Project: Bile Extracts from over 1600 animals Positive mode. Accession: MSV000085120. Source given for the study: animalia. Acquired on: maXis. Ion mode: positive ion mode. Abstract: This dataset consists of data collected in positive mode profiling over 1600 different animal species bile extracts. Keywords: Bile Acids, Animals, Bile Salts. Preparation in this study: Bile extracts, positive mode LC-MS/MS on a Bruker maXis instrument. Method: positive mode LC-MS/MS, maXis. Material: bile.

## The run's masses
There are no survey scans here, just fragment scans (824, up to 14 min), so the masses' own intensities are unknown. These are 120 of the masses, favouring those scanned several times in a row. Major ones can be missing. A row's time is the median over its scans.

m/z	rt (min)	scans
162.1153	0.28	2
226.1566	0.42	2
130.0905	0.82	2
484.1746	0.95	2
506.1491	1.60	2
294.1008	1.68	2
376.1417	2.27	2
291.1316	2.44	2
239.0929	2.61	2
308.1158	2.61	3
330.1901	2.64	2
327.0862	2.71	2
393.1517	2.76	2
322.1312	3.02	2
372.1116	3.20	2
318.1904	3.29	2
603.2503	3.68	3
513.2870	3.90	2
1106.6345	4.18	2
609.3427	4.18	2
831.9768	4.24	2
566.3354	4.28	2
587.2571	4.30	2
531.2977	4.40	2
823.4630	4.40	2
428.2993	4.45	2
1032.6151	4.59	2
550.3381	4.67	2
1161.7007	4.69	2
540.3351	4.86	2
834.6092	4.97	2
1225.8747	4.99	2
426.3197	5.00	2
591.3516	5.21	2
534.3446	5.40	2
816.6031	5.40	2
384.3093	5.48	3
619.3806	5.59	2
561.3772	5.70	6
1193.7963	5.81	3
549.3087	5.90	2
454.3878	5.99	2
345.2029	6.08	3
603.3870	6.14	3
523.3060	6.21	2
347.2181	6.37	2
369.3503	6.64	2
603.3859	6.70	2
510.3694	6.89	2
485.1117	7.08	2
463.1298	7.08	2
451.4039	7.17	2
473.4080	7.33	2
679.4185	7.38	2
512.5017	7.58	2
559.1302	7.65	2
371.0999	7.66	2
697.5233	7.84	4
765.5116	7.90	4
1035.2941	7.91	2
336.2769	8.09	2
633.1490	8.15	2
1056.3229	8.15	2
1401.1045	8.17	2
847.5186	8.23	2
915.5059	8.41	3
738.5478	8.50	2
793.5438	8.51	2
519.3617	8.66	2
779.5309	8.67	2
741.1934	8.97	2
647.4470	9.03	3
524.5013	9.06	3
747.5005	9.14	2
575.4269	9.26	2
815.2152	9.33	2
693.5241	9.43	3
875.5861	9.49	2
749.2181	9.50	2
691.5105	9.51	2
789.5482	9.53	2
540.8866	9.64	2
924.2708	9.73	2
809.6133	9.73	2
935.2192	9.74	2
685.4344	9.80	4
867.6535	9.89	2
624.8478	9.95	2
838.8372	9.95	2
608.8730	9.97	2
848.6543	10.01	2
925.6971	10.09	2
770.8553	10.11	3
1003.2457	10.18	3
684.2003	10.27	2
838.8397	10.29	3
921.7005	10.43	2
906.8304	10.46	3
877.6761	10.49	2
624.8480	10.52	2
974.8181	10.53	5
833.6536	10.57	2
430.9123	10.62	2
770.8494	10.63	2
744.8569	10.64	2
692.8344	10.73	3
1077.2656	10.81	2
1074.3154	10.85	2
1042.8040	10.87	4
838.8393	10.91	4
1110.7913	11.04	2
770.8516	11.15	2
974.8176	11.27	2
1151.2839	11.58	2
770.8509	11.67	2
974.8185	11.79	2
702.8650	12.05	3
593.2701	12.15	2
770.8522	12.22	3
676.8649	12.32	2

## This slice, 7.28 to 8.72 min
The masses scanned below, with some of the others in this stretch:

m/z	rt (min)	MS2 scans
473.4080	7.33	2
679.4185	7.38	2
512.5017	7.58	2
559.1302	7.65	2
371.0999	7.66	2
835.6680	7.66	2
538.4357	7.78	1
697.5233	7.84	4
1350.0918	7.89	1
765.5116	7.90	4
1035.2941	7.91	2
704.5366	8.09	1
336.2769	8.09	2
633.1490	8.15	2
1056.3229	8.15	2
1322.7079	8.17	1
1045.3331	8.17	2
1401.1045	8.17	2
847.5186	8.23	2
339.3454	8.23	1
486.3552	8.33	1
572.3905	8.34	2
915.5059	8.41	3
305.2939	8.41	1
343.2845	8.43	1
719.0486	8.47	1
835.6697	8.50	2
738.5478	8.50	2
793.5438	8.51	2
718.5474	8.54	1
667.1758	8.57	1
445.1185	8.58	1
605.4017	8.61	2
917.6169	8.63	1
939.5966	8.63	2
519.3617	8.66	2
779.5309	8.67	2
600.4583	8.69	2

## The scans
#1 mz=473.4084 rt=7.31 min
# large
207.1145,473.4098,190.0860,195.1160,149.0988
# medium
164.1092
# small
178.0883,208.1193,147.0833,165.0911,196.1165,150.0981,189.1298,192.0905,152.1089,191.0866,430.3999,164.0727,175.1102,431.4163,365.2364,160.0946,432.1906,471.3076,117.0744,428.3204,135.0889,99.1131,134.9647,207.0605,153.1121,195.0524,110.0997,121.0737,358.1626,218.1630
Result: Tentative formulas, best first: C30H53N2O2+, score 0.34.

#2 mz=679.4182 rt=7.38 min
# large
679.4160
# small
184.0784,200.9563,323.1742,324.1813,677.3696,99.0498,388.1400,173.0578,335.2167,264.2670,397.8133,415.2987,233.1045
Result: Tentative composition C39H60NaO8+. This scan alone may not settle the call.

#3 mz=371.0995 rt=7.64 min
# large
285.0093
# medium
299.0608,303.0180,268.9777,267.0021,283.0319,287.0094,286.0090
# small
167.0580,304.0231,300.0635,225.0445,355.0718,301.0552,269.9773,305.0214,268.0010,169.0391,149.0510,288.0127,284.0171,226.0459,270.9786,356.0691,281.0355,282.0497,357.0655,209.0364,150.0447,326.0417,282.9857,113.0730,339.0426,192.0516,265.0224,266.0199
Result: Reads as siloxane background ion.

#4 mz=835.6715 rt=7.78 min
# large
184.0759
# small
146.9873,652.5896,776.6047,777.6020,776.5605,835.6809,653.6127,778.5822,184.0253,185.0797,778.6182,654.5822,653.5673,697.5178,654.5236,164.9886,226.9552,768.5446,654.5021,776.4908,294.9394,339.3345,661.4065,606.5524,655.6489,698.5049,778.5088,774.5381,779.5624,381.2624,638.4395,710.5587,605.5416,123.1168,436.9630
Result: Tentative composition C49H92N2O6P+.
Annotated peaks:
  184.0759 C12H10NO+
  654.5822 C43H76NO3+

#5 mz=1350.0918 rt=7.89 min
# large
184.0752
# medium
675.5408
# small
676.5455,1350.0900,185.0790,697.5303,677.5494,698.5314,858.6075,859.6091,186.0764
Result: Tentative composition C74H151N4O12P2+.

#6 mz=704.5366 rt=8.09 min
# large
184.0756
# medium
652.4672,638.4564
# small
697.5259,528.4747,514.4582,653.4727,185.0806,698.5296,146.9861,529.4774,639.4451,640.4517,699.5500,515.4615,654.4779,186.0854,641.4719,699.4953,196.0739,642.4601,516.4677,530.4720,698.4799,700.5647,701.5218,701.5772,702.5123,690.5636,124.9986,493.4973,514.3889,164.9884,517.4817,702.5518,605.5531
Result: Tentative composition C39H77NO7P+. The selected precursor is its M+2 isotope peak.

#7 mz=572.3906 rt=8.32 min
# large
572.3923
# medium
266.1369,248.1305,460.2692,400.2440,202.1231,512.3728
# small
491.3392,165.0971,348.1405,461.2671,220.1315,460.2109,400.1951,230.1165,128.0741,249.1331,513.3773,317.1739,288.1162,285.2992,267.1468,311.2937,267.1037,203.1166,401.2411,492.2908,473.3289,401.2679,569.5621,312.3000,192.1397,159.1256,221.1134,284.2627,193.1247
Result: Tentative composition C32H55NNaO6+.
Annotated peaks:
  192.1397 C12H18NO+
  202.1231 C13H16NO+
  221.1134 C11H18NaO3+
  311.2937 C20H39O2+
  348.1405 C16H23NNaO6+
  400.2440 C22H35NNaO4+
  460.2692 C24H39NNaO6+
  473.3289 C29H45O5+
  491.3392 C29H47O6+ loss of C3H8NNa
  572.3923 precursor

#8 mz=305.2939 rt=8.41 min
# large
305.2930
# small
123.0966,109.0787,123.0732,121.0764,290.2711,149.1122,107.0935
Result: Tentative composition C20H37N2+. This scan alone may not settle the call.

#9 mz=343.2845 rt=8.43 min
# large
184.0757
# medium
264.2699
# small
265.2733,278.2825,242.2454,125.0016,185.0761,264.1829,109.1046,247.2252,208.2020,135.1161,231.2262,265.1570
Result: Tentative formulas, best first: C21H35N4+, score 0.18.

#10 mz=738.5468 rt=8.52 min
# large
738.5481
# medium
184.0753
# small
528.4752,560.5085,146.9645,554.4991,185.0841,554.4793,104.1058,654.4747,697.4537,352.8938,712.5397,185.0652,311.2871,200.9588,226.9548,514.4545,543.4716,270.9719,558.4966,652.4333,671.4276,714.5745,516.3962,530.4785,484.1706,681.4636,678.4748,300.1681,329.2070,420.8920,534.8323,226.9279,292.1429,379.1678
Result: C42H77NO7P+; most likely C42H76NO7P as [M+H]+. No structure assigned. Class: Glycerophospholipids. This scan alone may not settle the call.
Annotated peaks:
  104.1058 C5H14NO+
  184.0753 C12H10NO+
  329.2070 C14H34O6P+
  528.4752 C35H62NO2+
  558.4966 C33H69NO3P+
  652.4333 C36H63NO7P+ loss of C6H14
  738.5481 precursor

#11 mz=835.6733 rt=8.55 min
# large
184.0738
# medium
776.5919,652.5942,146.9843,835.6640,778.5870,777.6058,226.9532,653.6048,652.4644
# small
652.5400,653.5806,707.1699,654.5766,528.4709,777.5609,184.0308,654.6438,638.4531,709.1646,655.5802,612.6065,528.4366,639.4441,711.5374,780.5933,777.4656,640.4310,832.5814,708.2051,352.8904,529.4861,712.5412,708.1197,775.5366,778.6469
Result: Likely the lipid SM 44:5;O2 (C49H91N2O6P, [M+H]+). This scan alone may not settle the call.
Annotated peaks:
  146.9843 C4H4O4P+
  612.6065 C42H78NO+
  638.4531 C36H65NO6P+
  639.4441 C35H64N2O6P+
  652.4644 C37H67NO6P+
  652.5400 C39H75NO4P+
  711.5374 C40H76N2O6P+
  776.5919 C46H83NO6P+ loss of C3H9N
  778.6469 C47H89NO5P+ loss of C2H3NO
  835.6640 precursor

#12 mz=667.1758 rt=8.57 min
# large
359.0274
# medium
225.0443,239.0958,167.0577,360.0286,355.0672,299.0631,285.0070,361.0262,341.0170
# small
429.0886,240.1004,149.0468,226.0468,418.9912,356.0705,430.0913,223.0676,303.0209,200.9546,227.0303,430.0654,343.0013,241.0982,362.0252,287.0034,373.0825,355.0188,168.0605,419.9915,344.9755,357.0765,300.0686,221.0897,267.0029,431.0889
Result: Reads as siloxane background ion.

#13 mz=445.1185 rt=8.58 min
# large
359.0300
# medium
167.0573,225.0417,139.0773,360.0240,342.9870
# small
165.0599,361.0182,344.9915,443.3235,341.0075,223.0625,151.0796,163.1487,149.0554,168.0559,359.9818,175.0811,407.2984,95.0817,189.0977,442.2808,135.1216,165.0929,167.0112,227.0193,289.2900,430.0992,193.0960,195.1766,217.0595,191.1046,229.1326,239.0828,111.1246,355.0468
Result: Reads as siloxane background ion.

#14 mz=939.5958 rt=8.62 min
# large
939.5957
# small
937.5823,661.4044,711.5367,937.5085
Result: Tentative composition C51H88O13P+. This scan alone may not settle the call.

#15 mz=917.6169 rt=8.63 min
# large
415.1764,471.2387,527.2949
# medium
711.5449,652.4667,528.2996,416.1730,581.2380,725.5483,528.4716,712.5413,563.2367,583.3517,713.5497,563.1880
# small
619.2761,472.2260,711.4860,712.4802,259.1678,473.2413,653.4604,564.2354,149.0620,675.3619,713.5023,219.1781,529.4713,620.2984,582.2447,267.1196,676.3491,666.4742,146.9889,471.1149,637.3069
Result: Tentatively CC(C)(C)c1cc(CCC(=O)OCC(CO)(COC(=O)CCc2cc(C(C)(C)C)c(O)c(C(C)(C)C)c2)COC(=O)CCc2cc(C(C)(C)C)c(O)c(C(C)(C)C)c2)cc(C(C)(C)C)c1O (C56H84O10, [M+H]+). This scan alone may not settle the call.
Chance of each structure for C56H84O10 [M+H]+:
  CC(C)(C)c1cc(CCC(=O)OCC(CO)(COC(=O)CCc2cc(C(C)(C)C)c(O)c(C(C)(C)C)c2)COC(=O)CCc2cc(C(C)(C)C)c(O)c(C(C)(C)C)c2)cc(C(C)(C)C)c1O (0.68)
  not listed (0.32)
Annotated peaks:
  259.1678 C17H23O2+
  415.1764 C23H27O7+
  471.2387 C27H35O7+
  527.2949 C31H43O7+
  529.4713 C39H61+
  581.2380 C32H37O10+
  583.3517 C31H51O10+
  711.4860 C43H67O8+
  711.5449 C41H75O9+
  713.5023 C43H69O8+

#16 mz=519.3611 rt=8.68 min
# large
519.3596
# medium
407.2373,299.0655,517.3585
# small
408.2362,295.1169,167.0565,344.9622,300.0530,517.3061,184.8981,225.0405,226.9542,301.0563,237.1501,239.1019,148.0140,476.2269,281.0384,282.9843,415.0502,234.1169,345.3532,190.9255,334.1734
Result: Tentative composition C29H52NaO6+. This scan alone may not settle the call.

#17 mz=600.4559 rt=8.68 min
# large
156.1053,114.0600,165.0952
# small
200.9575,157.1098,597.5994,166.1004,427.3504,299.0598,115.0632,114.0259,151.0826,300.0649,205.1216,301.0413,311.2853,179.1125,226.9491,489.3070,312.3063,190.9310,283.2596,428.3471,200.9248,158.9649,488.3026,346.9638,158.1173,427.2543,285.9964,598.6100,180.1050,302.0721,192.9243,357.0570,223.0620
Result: Tentative composition C30H64NO10+. The selected precursor is its M+2 isotope peak.

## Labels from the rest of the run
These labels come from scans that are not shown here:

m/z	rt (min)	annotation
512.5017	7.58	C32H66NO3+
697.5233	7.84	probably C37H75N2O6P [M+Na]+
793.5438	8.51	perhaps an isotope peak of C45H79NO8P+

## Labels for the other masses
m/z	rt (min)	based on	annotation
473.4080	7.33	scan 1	unknown
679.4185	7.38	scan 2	tentatively C39H60NaO8+
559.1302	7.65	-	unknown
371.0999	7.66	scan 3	probably a siloxane background ion
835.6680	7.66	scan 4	tentatively C49H92N2O6P+
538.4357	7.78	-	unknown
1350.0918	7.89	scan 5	tentatively C74H151N4O12P2+
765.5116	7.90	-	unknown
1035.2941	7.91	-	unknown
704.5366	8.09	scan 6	perhaps an isotope peak of C39H77NO7P+
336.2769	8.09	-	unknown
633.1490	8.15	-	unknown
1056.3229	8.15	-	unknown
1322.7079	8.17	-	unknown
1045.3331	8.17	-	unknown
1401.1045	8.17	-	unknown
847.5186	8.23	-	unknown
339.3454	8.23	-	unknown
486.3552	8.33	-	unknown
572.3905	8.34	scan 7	tentatively C32H55NNaO6+
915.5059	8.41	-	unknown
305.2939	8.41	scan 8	tentatively C20H37N2+
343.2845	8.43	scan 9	unknown
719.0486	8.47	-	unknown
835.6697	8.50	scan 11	likely SM 44:5;O2, C49H91N2O6P [M+H]+
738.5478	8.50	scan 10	probably C42H76NO7P [M+H]+
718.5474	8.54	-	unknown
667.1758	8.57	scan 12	probably a siloxane background ion
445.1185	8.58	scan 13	probably a siloxane background ion
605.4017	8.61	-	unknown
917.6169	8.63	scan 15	tentatively CC(C)(C)c1cc(CCC(=O)OCC(CO)(COC(=O)CCc2cc(C(C)(C)C)c(O)c(C(C)(C)C)c2)COC(=O)CCc2cc(C(C)(C)C)c(O)c(C(C)(C)C)c2)cc(C(C)(C)C)c1O, C56H84O10 [M+H]+, usually a lab contaminant
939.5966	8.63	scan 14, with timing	tentatively C51H88O13P+, though it may just be [M+Na]+ of the molecule that gives 917.6169 (C56H84O10), usually a lab contaminant
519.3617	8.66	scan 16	tentatively C29H52NaO6+
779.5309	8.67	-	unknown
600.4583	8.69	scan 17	perhaps an isotope peak of C30H64NO10+